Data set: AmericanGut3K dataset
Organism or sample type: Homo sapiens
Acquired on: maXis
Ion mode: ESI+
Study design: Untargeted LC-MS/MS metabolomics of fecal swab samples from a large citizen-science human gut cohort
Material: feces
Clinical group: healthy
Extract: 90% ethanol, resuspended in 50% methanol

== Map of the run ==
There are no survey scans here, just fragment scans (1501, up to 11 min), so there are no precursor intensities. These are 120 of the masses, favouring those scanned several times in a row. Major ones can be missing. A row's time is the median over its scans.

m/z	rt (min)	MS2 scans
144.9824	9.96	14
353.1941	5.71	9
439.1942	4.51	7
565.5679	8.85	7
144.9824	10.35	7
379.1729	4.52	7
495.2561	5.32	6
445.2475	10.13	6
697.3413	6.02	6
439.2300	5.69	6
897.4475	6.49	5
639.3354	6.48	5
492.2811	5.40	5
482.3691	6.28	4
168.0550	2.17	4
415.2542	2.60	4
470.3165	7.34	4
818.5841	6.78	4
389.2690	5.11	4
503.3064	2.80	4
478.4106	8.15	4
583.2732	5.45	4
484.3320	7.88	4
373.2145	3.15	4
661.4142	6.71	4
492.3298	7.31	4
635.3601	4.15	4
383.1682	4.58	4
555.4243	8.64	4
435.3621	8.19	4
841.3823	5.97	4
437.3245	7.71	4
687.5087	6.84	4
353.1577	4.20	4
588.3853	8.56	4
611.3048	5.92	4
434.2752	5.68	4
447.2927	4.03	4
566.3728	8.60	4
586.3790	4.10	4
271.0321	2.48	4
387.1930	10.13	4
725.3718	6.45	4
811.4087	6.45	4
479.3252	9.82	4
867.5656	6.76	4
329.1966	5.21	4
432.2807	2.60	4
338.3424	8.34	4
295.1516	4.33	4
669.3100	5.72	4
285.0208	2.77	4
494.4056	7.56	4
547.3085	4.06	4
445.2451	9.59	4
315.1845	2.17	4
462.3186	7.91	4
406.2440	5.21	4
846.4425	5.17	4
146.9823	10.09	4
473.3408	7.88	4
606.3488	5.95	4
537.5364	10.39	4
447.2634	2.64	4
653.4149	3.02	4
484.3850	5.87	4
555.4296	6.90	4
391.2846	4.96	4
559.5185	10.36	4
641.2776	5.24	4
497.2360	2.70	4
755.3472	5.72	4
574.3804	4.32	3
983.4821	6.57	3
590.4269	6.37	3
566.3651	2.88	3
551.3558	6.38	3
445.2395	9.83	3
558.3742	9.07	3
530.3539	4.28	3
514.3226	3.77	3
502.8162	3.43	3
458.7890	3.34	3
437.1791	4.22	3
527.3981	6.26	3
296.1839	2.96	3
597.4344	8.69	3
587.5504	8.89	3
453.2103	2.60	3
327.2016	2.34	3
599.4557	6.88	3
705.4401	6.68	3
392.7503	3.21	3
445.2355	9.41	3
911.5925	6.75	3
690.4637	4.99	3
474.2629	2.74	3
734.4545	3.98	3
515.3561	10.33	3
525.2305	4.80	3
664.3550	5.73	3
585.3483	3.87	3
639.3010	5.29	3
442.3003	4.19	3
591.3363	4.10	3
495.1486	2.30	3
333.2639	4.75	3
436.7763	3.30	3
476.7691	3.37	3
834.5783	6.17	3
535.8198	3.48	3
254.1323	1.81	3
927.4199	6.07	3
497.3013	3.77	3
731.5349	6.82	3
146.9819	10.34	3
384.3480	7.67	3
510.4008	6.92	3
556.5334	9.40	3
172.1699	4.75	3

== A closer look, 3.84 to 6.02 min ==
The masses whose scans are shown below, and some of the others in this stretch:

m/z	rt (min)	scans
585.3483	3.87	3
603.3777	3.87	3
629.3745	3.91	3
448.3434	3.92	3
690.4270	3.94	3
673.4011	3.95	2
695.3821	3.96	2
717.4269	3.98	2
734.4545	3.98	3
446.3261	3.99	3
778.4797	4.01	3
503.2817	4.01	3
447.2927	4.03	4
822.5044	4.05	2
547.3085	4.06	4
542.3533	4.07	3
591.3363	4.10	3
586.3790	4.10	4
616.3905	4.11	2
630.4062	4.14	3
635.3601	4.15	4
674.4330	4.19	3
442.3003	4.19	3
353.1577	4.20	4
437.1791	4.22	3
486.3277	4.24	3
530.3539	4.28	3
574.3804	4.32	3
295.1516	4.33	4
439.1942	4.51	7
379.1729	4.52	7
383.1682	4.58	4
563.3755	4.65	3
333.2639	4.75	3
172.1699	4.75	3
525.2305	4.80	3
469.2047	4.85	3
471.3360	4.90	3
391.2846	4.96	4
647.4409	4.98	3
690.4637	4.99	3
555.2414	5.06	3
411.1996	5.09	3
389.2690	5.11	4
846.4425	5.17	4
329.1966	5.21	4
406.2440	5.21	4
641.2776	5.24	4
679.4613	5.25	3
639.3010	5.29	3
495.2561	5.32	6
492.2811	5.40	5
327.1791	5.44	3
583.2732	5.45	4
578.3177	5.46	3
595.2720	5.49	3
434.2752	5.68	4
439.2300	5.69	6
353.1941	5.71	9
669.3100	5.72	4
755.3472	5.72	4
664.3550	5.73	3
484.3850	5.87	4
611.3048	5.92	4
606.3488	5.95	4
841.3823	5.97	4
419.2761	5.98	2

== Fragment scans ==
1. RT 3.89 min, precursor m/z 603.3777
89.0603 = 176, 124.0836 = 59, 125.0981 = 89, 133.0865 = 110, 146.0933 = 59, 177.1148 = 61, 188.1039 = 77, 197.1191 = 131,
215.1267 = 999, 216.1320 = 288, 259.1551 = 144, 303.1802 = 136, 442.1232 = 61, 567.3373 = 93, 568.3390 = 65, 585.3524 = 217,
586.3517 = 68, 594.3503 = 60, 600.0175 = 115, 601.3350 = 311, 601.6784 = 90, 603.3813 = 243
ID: Fragments with one fitting formula: 89.0603 C4H9O2+. Often a marker: 89.0603 (polyethylene glycol unit); isomers are possible. No formula scored well. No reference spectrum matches.

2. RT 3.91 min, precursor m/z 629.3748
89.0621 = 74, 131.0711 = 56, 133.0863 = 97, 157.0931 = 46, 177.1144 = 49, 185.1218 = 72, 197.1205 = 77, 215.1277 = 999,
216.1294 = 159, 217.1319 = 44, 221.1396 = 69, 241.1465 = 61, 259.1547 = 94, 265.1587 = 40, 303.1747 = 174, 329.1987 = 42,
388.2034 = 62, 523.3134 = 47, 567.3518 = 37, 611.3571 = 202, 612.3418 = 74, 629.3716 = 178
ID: Likely formula C29H56O14 ([M+H]+, ion C29H57O14+). This scan alone may not settle the call.
Peak formulas, by exact mass:
629.3716: C29H57O14+ precursor
523.3134: C25H47O11+
303.1747: C22H23O+
265.1587: C19H21O+
259.1547: C13H23O5+
215.1277: C11H19O4+
Candidates for C29H56O14 [M+H]+, with the chance of each:
27% C#CCOCCOCCOCCOCCOCCOCCOCCOCCOCCOCCOCCOCCOCCO
73% something else

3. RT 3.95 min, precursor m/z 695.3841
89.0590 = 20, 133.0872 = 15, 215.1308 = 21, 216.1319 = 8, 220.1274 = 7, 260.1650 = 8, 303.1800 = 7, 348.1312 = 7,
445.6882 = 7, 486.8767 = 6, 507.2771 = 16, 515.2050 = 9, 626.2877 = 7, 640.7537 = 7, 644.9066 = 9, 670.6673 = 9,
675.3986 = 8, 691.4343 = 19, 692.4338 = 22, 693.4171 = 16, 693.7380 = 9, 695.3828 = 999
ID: Tentative composition C31H60NaO15+. Another ion of the same compound would help confirm this.

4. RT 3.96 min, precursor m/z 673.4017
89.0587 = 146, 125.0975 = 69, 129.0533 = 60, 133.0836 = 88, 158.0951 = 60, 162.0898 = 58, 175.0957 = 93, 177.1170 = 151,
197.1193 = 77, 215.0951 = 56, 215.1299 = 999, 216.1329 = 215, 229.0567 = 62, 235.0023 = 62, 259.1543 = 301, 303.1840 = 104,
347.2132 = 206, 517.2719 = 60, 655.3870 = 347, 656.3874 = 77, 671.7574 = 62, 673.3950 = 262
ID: Tentative composition C31H61O15+. This scan alone may not settle the call. Much of the strong signal is not assigned to this ion.

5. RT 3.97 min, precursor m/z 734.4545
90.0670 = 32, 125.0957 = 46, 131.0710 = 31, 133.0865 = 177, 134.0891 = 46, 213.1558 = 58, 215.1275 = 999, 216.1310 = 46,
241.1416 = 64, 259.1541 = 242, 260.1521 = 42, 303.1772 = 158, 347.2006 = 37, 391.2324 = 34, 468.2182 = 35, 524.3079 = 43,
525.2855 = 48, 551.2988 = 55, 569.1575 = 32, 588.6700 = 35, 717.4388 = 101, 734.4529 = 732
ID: Likely formula C33H64O16 ([M+NH4]+, ion C33H68NO16+).
Peak formulas, by exact mass:
734.4529: C33H68NO16+ precursor
259.1541: C13H23O5+
241.1416: C13H21O4+
215.1275: C11H19O4+
125.0957: C8H13O+

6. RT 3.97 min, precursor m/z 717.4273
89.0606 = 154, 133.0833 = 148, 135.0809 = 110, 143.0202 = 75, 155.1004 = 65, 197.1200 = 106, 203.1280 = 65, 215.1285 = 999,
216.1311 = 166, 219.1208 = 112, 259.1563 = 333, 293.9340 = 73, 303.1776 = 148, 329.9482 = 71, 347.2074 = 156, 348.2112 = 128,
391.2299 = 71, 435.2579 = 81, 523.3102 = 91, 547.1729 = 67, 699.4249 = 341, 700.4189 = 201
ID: Elutes with scan 5, and together they fit one molecule, C33H64O16, as [M+NH4]+ there and [M+H]+ here. That would make the ion C33H65O16+.
Peak formulas, by exact mass:
523.3102: C25H47O11+
435.2579: C21H39O9+
391.2299: C19H35O8+
347.2074: C17H31O7+
303.1776: C15H27O6+
219.1208: C10H19O5+
215.1285: C11H19O4+
203.1280: C10H19O4+
135.0809: C9H11O+
Candidates for C33H64O16 [M+H]+, with the chance of each:
7% O=C(O)CCCCCCCC(=O)OCCOCCOCCOCCOCCOCCOCCOCCOCCOCCOCCOCCO (in silico)
3% O=C(CCCCCCCC(=O)OCCOCCOCCOCCOCCOCCO)OCCOCCOCCOCCOCCOCCO (in silico)
90% something else

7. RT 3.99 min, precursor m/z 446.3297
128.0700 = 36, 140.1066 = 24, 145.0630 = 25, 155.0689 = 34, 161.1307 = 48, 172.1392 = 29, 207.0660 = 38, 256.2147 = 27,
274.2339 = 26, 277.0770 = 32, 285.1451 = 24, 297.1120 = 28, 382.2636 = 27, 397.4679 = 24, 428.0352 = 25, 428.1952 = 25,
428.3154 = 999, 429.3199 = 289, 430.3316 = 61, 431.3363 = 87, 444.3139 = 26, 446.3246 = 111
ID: Tentative composition C27H44NO4+. This scan alone may not settle the call.
Peak formulas, by exact mass:
446.3246: C27H44NO4+ precursor
428.3154: C27H42NO3+ (loss of H2O)

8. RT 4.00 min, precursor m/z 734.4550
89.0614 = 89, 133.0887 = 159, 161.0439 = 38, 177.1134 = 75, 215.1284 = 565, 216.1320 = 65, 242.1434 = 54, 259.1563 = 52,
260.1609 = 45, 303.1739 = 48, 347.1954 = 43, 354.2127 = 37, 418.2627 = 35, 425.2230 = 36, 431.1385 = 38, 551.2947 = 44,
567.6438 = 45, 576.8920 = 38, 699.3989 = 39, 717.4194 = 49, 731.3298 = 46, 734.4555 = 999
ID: Tentative composition C33H68NO16+. This scan alone may not settle the call.
Peak formulas, by exact mass:
734.4555: C33H68NO16+ precursor
354.2127: C15H32NO8+
303.1739: C22H23O+
215.1284: C11H19O4+
177.1134: C11H15NO+•
161.0439: C6H9O5+

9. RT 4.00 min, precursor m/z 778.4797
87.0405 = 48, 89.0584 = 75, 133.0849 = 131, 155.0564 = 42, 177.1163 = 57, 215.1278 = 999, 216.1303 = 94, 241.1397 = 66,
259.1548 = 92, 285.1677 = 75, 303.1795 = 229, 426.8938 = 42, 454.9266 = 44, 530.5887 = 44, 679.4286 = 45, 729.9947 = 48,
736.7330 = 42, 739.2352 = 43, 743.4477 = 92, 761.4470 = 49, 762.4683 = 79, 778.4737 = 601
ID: Likely formula C35H68O17 ([M+NH4]+, ion C35H72NO17+). This scan alone may not settle the call.
Peak formulas, by exact mass:
778.4737: C35H72NO17+ precursor
761.4470: C35H69O17+ (loss of NH3)
679.4286: C34H63O13+
303.1795: C15H27O6+
285.1677: C15H25O5+
259.1548: C13H23O5+
215.1278: C11H19O4+
Candidates for C35H68O17 [M+NH4]+, with the chance of each:
18% O=C(O)CCCCCCCC(=O)OCCOCCOCCOCCOCCOCCOCCOCCOCCOCCOCCOCCOCCO (in silico)
82% something else

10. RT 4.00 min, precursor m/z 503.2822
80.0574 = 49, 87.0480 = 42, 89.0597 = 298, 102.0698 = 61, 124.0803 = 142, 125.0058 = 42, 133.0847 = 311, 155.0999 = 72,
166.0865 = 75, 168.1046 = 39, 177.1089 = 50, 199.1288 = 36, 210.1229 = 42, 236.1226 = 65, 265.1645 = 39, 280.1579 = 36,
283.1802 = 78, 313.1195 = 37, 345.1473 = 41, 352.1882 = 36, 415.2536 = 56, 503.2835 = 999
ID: Tentative composition C23H44NaO10+. Another ion of the same compound would help confirm this.

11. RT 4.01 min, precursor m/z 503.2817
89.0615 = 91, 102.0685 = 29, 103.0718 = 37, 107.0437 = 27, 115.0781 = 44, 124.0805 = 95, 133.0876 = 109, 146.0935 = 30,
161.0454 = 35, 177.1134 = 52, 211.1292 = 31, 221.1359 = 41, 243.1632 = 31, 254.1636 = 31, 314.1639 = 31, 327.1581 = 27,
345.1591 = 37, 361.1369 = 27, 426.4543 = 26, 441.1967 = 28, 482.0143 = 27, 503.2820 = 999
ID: Tentative composition C23H44NaO10+. Another ion of the same compound would help confirm this.

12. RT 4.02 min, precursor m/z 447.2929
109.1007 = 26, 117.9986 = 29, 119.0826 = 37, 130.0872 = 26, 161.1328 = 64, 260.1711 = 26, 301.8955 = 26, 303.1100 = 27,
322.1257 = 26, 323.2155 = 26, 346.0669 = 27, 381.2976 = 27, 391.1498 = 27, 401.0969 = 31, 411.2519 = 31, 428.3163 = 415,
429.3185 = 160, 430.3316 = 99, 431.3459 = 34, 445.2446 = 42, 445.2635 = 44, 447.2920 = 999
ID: Tentative composition C21H44NaO8+. Another ion of the same compound would help confirm this.

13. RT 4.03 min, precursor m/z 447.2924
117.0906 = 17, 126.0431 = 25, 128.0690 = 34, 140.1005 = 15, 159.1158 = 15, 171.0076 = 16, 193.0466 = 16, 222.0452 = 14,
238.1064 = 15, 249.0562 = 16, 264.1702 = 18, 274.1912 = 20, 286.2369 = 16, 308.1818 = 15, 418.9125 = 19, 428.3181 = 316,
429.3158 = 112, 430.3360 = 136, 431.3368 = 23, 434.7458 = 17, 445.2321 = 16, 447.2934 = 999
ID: Tentative composition C21H44NaO8+. Another ion of the same compound would help confirm this.

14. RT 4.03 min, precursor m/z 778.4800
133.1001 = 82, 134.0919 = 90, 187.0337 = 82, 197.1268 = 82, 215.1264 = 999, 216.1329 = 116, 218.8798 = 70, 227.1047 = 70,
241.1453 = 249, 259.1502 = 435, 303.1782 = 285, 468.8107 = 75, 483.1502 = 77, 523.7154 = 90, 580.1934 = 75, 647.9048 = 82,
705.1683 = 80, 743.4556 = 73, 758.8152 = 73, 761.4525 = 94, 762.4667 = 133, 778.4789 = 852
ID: Ion formula C35H72NO17+; adduct and structure open. This scan alone may not settle the call.
Peak formulas, by exact mass:
778.4789: C35H72NO17+ precursor
761.4525: C35H69O17+ (loss of NH3)
303.1782: C15H27O6+
241.1453: C16H19NO+•
227.1047: C15H15O2+
215.1264: C11H19O4+

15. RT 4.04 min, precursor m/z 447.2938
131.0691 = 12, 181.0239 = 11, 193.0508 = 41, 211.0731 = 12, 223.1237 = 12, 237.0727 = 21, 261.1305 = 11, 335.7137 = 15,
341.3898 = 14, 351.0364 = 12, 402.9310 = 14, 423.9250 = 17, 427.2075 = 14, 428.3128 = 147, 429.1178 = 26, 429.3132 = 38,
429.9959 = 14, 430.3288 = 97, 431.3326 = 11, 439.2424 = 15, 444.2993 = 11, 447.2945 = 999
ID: Tentative composition C21H44NaO8+. Another ion of the same compound would help confirm this.

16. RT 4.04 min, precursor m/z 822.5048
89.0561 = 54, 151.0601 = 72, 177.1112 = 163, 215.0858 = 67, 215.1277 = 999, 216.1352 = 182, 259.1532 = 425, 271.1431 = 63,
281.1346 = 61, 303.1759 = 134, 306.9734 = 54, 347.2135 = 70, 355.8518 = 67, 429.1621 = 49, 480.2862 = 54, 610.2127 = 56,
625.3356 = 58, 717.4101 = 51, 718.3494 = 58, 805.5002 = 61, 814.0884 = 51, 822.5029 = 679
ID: Likely formula C37H72O18 ([M+NH4]+, ion C37H76NO18+). This scan alone may not settle the call.
Peak formulas, by exact mass:
822.5029: C37H76NO18+ precursor
259.1532: C13H23O5+
215.1277: C11H19O4+
215.0858: C17H11+
177.1112: C8H17O4+
151.0601: C5H11O5+
Candidates for C37H72O18 [M+NH4]+, with the chance of each:
16% O=C(O)CCCCCCCC(=O)OCCOCCOCCOCCOCCOCCOCCOCCOCCOCCOCCOCCOCCOCCO (in silico)
84% something else

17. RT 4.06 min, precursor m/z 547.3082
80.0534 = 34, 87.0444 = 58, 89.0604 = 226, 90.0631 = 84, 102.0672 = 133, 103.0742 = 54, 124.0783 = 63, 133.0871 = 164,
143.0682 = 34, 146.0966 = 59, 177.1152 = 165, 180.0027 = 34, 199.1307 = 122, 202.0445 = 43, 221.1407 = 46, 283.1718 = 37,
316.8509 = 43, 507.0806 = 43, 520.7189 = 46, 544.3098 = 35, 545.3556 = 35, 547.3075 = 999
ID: Tentative composition C27H47O11+. This scan alone may not settle the call.

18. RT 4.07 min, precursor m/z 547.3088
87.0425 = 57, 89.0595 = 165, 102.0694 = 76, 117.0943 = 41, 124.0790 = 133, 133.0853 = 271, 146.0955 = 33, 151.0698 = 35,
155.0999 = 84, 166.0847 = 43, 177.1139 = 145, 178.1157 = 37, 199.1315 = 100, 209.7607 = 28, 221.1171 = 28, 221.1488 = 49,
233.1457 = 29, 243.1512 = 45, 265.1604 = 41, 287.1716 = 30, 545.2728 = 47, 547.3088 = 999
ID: Tentative composition C27H47O11+. This scan alone may not settle the call.

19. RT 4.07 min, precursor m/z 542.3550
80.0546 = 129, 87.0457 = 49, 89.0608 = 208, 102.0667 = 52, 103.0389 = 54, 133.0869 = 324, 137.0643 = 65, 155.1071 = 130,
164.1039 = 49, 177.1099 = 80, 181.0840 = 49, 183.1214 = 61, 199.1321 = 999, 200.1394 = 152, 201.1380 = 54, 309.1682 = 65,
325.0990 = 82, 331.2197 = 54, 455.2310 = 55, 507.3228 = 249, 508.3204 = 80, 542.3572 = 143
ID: Tentative composition C25H52NO11+. This scan alone may not settle the call.
Peak formulas, by exact mass:
542.3572: C25H52NO11+ precursor
199.1321: C11H19O3+
155.1071: C9H15O2+
103.0389: C4H7O3+

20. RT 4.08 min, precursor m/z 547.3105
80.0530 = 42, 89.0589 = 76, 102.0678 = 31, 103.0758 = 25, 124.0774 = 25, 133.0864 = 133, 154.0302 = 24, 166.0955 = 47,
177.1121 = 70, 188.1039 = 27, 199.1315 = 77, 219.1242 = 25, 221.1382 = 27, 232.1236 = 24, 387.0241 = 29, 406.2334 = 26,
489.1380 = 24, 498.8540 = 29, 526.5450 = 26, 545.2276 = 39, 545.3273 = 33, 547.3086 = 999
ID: Tentative composition C27H47O11+. This scan alone may not settle the call.

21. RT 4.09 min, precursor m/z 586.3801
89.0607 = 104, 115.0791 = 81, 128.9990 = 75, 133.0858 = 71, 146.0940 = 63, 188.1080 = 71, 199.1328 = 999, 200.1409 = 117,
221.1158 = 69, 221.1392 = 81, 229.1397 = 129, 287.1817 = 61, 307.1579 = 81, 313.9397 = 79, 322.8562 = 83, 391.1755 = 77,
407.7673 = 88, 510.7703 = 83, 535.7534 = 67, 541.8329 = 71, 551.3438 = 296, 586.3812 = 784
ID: Likely formula C27H52O12 ([M+NH4]+, ion C27H56NO12+). This scan alone may not settle the call.
Peak formulas, by exact mass:
586.3812: C27H56NO12+ precursor
551.3438: C27H51O11+ (loss of H2O + NH3)
221.1392: C10H21O5+
221.1158: C13H17O3+
199.1328: C11H19O3+

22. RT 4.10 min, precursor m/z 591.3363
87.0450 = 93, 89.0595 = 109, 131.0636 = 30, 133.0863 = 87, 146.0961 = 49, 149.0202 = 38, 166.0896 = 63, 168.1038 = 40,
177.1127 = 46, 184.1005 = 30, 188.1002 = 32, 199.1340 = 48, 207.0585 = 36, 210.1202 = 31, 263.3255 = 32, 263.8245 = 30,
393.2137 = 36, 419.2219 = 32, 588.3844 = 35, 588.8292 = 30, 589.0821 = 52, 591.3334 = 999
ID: Comes out with scan 21, and the two masses fit one molecule, C27H52O12, as [M+NH4]+ there and [M+Na]+ here. Without that clue: Tentative composition C29H51O12+. This scan alone may not settle the call.

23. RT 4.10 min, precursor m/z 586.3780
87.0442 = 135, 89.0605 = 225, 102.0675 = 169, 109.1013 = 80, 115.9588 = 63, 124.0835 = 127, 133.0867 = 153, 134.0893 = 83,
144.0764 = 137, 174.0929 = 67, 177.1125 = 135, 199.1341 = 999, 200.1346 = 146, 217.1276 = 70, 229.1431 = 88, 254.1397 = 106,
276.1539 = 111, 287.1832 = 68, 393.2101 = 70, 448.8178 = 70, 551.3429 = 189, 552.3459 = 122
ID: Tentative composition C27H56NO12+. This scan alone may not settle the call.
Peak formulas, by exact mass:
551.3429: C27H51O11+ (loss of H2O + NH3)
287.1832: C15H27O5+
254.1397: C13H20NO4+
229.1431: C12H21O4+
199.1341: C14H17N+•
177.1125: C8H17O4+
109.1013: C8H13+
89.0605: C4H9O2+
87.0442: C4H7O2+

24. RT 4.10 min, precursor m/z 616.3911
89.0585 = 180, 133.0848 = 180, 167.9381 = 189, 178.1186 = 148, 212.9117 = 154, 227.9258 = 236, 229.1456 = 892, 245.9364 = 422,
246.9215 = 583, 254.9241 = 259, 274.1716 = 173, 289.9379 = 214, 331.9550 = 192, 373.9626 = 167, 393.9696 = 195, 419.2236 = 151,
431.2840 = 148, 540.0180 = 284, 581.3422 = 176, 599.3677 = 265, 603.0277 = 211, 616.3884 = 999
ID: Tentative composition C28H58NO13+. This scan alone may not settle the call. Much of the strong signal is not assigned to this ion.

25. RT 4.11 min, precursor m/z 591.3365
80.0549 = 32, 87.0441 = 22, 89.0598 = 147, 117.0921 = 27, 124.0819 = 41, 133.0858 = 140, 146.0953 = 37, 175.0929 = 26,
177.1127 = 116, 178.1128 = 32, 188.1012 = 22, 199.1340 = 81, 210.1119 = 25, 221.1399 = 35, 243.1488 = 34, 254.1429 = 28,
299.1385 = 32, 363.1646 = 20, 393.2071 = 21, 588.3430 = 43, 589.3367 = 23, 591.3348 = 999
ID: Elutes with scan 21, and the two masses fit one molecule, C27H52O12, as [M+NH4]+ there and [M+Na]+ here. From this scan alone: Tentative composition C29H51O12+. This scan alone may not settle the call.

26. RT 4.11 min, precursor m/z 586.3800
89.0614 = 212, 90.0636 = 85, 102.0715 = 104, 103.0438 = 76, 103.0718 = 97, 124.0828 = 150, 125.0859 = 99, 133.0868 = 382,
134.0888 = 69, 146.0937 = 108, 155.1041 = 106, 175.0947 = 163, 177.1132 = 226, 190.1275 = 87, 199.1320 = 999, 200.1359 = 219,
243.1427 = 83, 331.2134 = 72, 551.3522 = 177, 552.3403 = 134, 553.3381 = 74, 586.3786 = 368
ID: Tentative composition C27H56NO12+. This scan alone may not settle the call.

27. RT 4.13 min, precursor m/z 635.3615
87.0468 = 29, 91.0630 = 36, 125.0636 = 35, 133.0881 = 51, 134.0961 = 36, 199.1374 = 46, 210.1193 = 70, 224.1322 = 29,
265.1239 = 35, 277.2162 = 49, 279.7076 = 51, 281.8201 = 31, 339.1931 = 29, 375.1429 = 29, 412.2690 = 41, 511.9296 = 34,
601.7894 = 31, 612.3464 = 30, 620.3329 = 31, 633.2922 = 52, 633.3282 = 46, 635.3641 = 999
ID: Tentative composition C29H56NaO13+. Another ion of the same compound would help confirm this.

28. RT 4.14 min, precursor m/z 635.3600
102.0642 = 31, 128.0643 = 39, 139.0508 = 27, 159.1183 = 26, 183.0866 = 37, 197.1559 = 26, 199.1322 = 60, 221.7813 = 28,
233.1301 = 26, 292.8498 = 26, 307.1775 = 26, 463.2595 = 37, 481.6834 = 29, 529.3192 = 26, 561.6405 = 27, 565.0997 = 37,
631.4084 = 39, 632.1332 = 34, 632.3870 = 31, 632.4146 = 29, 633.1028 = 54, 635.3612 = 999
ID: Tentative composition C29H56NaO13+. Another ion of the same compound would help confirm this.

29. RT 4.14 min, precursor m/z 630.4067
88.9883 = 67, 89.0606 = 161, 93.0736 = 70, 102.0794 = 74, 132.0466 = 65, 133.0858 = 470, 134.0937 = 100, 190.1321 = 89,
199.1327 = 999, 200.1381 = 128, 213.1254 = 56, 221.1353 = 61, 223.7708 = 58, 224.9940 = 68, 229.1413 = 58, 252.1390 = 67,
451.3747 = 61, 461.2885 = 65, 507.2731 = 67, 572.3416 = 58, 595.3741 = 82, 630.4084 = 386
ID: Likely formula C29H56O13 ([M+NH4]+, ion C29H60NO13+). This scan alone may not settle the call.
Peak formulas, by exact mass:
630.4084: C29H60NO13+ precursor
451.3747: C28H51O4+
252.1390: C17H18NO+
199.1327: C11H19O3+

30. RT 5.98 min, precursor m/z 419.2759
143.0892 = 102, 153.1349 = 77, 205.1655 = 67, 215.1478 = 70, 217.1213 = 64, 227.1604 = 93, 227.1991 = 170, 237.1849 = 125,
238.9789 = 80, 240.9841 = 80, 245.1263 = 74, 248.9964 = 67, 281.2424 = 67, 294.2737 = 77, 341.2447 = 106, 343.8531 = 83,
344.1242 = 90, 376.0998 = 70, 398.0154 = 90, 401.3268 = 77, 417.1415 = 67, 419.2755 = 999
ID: Tentative composition C25H39O5+. This scan alone may not settle the call.

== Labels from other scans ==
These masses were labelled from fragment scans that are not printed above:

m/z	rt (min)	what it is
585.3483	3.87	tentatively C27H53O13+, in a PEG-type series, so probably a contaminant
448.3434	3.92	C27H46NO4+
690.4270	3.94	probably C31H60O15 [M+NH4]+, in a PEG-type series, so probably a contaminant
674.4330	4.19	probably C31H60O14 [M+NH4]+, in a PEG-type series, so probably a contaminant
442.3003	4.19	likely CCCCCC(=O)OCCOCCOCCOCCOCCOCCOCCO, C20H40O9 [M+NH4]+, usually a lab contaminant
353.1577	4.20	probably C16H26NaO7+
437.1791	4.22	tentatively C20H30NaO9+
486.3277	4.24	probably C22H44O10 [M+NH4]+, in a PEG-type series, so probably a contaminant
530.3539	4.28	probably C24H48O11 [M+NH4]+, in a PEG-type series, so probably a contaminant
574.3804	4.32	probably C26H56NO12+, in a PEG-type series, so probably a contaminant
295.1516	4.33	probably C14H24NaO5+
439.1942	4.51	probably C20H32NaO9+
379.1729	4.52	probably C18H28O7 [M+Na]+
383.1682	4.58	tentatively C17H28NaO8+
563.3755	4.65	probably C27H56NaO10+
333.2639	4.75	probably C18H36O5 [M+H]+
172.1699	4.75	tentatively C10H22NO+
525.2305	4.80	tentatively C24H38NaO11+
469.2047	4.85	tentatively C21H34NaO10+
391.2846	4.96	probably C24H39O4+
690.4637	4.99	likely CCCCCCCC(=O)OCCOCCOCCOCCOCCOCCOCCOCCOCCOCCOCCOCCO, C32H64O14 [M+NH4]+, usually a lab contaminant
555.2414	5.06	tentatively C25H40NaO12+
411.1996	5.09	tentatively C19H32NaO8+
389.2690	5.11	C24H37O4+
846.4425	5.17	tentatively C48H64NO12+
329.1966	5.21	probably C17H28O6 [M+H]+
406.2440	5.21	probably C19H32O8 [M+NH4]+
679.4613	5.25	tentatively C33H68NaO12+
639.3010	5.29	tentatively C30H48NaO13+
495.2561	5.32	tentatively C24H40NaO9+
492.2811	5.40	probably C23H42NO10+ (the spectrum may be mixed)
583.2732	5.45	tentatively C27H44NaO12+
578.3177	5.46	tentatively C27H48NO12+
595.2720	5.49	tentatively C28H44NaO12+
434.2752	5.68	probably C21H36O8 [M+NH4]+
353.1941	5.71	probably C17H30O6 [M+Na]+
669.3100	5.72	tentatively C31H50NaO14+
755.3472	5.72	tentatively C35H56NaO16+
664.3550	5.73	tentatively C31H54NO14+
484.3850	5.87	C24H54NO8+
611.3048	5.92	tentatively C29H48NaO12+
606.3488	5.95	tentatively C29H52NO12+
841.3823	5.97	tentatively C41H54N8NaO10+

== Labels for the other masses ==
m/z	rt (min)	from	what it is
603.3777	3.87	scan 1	no label
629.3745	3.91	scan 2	probably C29H56O14 [M+H]+, in a PEG-type series, so probably a contaminant
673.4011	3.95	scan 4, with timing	probably [M+H]+ of the molecule that gives 690.4270 (C31H60O15), in a PEG-type series, so probably a contaminant
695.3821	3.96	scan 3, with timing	probably [M+Na]+ of the molecule that gives 690.4270 (C31H60O15), in a PEG-type series, so probably a contaminant
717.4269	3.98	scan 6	probably C33H64O16 [M+H]+, in a PEG-type series, so probably a contaminant
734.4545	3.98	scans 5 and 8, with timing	probably [M+NH4]+ of the molecule that gives 717.4269 (C33H64O16), in a PEG-type series, so probably a contaminant
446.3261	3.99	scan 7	tentatively C27H44NO4+
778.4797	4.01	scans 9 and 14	probably C35H68O17 [M+NH4]+, in a PEG-type series, so probably a contaminant
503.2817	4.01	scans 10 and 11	tentatively C23H44NaO10+
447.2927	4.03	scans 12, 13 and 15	tentatively C21H44NaO8+
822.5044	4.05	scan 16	probably C37H72O18 [M+NH4]+, in a PEG-type series, so probably a contaminant
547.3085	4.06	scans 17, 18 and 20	tentatively C27H47O11+
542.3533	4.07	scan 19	tentatively C25H52NO11+, in a PEG-type series, so probably a contaminant
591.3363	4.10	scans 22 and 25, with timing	tentatively C29H51O12+, though it may just be [M+Na]+ of the molecule that gives 586.3790 (C27H52O12)
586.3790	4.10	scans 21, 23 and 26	probably C27H52O12 [M+NH4]+, in a PEG-type series, so probably a contaminant
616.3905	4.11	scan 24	tentatively C28H58NO13+ (the spectrum may be mixed)
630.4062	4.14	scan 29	probably C29H56O13 [M+NH4]+, in a PEG-type series, so probably a contaminant
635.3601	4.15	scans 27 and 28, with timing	probably [M+Na]+ of the molecule that gives 630.4062 (C29H56O13), in a PEG-type series, so probably a contaminant
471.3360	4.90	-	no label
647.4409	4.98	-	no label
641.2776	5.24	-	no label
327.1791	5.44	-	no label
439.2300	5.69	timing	probably [M+Na]+ of the molecule that gives 434.2752 (C21H36O8)
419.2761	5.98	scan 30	tentatively C25H39O5+

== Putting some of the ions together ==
- At 3.94 min, 3 masses probably come from one molecule, C31H60O15, in a PEG-type series, so probably a contaminant: 690.4270 [M+NH4]+, 673.4011 [M+H]+ and 695.3821 [M+Na]+.
- At 3.98 min, 2 masses probably come from one molecule, C33H64O16, in a PEG-type series, so probably a contaminant: 717.4269 [M+H]+ and 734.4545 [M+NH4]+.
- At 4.14 min, 2 masses probably come from one molecule, C29H56O13, in a PEG-type series, so probably a contaminant: 630.4062 [M+NH4]+ and 635.3601 [M+Na]+.
- At 5.68 min, 2 masses probably come from one molecule, C21H36O8: 434.2752 [M+NH4]+ and 439.2300 [M+Na]+.